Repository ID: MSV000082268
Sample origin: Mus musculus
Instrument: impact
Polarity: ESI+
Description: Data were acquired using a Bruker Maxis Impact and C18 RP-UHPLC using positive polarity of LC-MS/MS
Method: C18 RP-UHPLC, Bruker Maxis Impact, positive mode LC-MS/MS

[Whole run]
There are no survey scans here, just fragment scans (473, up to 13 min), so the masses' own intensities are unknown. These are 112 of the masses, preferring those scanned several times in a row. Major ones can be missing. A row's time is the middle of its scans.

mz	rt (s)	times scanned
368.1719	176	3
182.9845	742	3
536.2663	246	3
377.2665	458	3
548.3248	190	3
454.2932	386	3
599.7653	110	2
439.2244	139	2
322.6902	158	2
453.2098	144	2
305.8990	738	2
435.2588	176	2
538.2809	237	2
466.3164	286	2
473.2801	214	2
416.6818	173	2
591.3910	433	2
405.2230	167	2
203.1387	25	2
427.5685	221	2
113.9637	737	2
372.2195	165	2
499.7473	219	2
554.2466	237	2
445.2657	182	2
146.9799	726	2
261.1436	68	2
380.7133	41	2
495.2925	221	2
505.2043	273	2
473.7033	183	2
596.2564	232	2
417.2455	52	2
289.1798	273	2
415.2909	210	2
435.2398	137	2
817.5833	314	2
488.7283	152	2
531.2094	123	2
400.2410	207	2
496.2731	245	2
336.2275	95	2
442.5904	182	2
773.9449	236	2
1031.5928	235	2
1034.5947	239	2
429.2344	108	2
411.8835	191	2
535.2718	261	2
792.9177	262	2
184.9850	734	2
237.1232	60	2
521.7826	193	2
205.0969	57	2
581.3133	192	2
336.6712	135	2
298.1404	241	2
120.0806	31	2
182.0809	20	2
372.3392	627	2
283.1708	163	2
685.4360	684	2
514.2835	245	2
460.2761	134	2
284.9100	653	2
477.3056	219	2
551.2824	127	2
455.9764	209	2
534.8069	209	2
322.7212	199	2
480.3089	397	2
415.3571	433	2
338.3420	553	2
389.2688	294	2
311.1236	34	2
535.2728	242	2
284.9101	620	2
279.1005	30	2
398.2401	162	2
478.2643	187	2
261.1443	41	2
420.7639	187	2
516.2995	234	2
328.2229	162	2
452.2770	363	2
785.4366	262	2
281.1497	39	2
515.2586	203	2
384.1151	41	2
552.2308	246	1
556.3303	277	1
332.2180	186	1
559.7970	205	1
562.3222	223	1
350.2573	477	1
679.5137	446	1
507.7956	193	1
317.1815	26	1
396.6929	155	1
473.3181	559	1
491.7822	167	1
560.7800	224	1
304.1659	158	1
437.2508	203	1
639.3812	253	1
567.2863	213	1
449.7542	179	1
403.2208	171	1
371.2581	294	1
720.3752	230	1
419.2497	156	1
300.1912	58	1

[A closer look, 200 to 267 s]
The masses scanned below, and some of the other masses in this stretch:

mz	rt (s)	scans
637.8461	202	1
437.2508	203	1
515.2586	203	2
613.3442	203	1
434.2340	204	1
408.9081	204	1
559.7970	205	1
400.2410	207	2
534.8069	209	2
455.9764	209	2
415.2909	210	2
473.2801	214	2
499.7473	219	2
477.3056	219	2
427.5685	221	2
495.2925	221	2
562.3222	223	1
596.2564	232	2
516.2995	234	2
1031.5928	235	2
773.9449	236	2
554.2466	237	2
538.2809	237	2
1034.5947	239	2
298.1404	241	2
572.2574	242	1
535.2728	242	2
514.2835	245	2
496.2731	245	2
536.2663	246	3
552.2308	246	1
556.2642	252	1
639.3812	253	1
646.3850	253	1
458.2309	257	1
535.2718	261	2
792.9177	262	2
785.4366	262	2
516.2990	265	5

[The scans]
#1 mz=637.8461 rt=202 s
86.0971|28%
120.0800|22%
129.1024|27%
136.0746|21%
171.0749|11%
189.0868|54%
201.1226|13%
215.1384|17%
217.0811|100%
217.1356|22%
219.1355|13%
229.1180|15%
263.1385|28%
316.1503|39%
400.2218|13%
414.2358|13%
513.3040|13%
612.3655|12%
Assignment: No confident formula. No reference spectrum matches.

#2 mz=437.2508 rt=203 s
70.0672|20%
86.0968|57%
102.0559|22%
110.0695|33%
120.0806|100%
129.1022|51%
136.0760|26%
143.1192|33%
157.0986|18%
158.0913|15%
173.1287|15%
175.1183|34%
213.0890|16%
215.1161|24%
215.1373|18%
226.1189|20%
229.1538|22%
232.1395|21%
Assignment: Low-mass fragments fit 136.0760 C8H10NO+, 86.0968 C5H12N+. Often a marker: 136.0760 (tyrosine immonium), 86.0968 (leucine or isoleucine immonium); isomers are possible. No confident formula. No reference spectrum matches.

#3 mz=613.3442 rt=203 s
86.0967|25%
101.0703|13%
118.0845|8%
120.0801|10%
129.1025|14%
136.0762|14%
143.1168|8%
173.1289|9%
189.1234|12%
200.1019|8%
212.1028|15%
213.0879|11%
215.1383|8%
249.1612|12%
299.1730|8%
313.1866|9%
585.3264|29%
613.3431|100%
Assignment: Low-mass fragments fit 101.0703 C4H9N2O+, 86.0967 C5H12N+. Often a marker: 86.0967 (leucine or isoleucine immonium); isomers are possible. No confident formula. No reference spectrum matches.

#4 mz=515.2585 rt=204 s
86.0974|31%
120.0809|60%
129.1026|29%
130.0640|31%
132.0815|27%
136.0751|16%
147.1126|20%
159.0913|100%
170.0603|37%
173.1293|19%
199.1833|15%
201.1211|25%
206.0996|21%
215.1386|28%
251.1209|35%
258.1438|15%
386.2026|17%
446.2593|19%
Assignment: Low-mass fragments fit 159.0913 C10H11N2+, 147.1126 C6H15N2O2+. Often a marker: 159.0913 (tryptophan immonium); isomers are possible. No confident formula. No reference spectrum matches.

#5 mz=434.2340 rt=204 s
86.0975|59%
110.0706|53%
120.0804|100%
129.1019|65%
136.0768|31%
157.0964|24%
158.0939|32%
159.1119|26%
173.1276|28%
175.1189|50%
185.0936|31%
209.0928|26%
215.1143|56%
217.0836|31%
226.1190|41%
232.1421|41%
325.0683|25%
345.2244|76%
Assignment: Low-mass fragments fit 110.0706 C5H8N3+. Often a marker: 110.0706 (histidine immonium); isomers are possible. No confident formula. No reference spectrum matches.

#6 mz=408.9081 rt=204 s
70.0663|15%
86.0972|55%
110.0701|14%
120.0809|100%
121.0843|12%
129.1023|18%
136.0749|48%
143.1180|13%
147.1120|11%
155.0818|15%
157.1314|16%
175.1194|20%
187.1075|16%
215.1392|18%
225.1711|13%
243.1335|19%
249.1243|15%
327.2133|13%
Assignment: Low-mass fragments fit 147.1120 C6H15N2O2+, 143.1180 C7H15N2O+. No confident formula. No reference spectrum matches.

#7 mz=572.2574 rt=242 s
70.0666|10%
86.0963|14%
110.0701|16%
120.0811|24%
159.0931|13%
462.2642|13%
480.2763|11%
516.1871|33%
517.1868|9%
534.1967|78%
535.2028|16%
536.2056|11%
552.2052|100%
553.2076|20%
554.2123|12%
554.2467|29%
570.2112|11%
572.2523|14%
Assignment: Precursor loses H2O to 554.2467. Low-mass fragments fit 86.0963 C5H12N+. No confident formula. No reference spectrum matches.

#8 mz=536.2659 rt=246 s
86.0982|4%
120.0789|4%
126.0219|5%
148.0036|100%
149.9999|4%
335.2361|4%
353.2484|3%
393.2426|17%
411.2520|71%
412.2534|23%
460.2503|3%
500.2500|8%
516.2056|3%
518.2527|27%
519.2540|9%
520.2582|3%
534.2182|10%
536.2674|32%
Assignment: Tentatively CC(CCC(=O)NCCS(=O)(=O)O)C1CCC2C3C(O)CC4CC(O)CCC4(C)C3CC(=O)C12C or a related isomer (C26H43NO7S, [M+Na]+). Confidence 0.61. Class: Steroids and steroid derivatives.
Assigned peaks:
- m/z 126.0219 C2H8NO3S+
- m/z 148.0036 C2H7NNaO3S+
- m/z 393.2426 C21H38NaO3S+
- m/z 411.2520 C21H40NaO4S+
- m/z 518.2527 C26H41NNaO6S+ loss of H2O
- m/z 536.2674 C26H43NNaO7S+ (precursor)

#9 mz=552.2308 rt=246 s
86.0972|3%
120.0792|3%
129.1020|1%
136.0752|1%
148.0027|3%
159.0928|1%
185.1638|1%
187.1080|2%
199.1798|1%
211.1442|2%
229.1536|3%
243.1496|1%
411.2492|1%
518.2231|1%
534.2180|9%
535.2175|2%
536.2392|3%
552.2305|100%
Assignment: Tentative composition C24H34N5O10+. The call may need more than this one scan. Confidence 0.68.
Structure candidates for C24H33N5O10 [M+H]+, most likely first:
- CC(NC(=O)C(N)CC(=O)O)C(=O)NC(Cc1ccc(O)cc1)C(=O)N1CCCC1C(=O)NC(CO)C(=O)O 34%
- something else 66%
Assigned peaks:
- m/z 86.0972 C5H12N+
- m/z 136.0752 C8H10NO+
- m/z 185.1638 C10H21N2O+
- m/z 187.1080 C8H15N2O3+
- m/z 199.1798 C11H23N2O+
- m/z 211.1442 C11H19N2O2+
- m/z 229.1536 C11H21N2O3+
- m/z 243.1496 C15H19N2O+
- m/z 534.2180 C24H32N5O9+ loss of H2O
- m/z 552.2305 C24H34N5O10+ (precursor)

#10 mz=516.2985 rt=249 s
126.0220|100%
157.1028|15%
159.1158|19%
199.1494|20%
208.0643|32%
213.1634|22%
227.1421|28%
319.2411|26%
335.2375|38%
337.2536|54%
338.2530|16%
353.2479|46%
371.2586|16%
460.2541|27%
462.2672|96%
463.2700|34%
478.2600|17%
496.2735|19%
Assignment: Ion C26H46NO7S+, likely [M+H]+ of C26H45NO7S; structure open. Confidence 0.92.
Structure candidates for C26H45NO7S [M+H]+, most likely first:
- taurohyocholic acid, CC(CCC(=O)NCCS(=O)(=O)O)C1CCC2C3C(O)C(O)C4CC(O)CCC4(C)C3CCC12C 10%
- CC(CCC(=O)NCCS(=O)(=O)O)C1CCC2C3(O)CCC4CC(O)CCC4(C)C3CC(O)C12C 5%
- something else 85%
Assigned peaks:
- m/z 126.0220 C2H8NO3S+
- m/z 159.1158 C12H15+
- m/z 208.0643 C7H14NO4S+
- m/z 213.1634 C16H21+
- m/z 227.1421 C16H19O+
- m/z 319.2411 C24H31+
- m/z 335.2375 C24H31O+
- m/z 338.2530 C16H36NO6+
- m/z 353.2479 C24H33O2+
- m/z 371.2586 C24H35O3+
- m/z 462.2672 C26H40NO4S+ loss of 3 H2O

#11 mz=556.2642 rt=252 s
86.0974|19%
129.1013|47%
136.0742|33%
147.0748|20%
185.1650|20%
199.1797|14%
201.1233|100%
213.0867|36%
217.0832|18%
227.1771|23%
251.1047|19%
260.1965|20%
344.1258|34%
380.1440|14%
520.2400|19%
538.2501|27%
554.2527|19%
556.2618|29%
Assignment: No confident formula. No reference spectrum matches.

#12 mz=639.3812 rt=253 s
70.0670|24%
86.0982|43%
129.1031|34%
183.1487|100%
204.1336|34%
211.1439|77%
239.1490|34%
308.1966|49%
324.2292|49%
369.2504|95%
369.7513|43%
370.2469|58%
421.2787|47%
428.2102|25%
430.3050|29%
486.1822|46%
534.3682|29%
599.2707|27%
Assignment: No confident formula. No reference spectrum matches.

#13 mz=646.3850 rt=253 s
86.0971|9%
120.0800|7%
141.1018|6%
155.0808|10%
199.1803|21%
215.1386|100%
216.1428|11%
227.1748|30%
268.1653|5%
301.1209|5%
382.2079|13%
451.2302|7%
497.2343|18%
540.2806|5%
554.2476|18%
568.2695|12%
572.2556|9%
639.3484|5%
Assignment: Low-mass fragments fit 141.1018 C7H13N2O+. No confident formula. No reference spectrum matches.

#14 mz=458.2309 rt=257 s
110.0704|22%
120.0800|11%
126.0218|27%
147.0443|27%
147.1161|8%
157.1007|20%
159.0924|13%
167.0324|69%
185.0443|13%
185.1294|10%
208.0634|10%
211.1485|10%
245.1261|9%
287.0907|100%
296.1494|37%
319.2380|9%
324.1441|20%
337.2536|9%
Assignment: Low-mass fragments fit 157.1007 C12H13+, 147.1161 C11H15+, 110.0704 C5H8N3+. Often a marker: 110.0704 (histidine immonium); isomers are possible. No confident formula. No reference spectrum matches.

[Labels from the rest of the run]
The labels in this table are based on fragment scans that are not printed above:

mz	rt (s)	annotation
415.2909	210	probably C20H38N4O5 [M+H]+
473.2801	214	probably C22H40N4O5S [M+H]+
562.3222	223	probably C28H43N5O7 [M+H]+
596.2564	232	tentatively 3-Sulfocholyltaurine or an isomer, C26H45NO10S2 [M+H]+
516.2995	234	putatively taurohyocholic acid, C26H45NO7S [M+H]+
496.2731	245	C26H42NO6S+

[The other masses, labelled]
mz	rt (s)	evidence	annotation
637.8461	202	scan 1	not assigned
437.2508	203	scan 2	not assigned
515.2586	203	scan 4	not assigned
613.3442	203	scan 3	not assigned
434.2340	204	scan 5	not assigned
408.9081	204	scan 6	not assigned
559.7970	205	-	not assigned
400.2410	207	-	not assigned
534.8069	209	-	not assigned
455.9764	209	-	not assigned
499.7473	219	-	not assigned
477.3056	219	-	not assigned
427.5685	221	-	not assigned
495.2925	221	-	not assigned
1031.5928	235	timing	probably [2M+H]+ of the molecule that gives 516.2995 (putatively taurohyocholic acid)
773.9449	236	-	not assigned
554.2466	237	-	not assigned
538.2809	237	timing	probably [M+Na]+ of the molecule that gives 516.2995 (putatively taurohyocholic acid)
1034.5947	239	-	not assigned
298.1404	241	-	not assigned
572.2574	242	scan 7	not assigned
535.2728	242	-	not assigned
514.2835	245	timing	probably [M+H]+ of the molecule that gives 536.2663 (C26H43NO7S)
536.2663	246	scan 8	tentatively CC(CCC(=O)NCCS(=O)(=O)O)C1CCC2C3C(O)CC4CC(O)CCC4(C)C3CC(=O)C12C or an isomer, C26H43NO7S [M+Na]+
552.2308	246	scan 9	tentatively C24H34N5O10+
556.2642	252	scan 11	not assigned
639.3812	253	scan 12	not assigned
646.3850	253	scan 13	not assigned
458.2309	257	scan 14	not assigned
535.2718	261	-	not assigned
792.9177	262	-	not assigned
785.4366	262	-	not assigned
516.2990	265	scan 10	probably C26H45NO7S [M+H]+

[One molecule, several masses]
- At 234 s, 3 masses probably come from one molecule, putatively taurohyocholic acid (C26H45NO7S): 516.2995 [M+H]+, 538.2809 [M+Na]+ and 1031.5928 [2M+H]+.
- At 246 s, 2 masses probably come from one molecule, tentatively CC(CCC(=O)NCCS(=O)(=O)O)C1CCC2C3C(O)CC4CC(O)CCC4(C)C3CC(=O)C12C or an isomer (C26H43NO7S): 536.2663 [M+Na]+ and 514.2835 [M+H]+.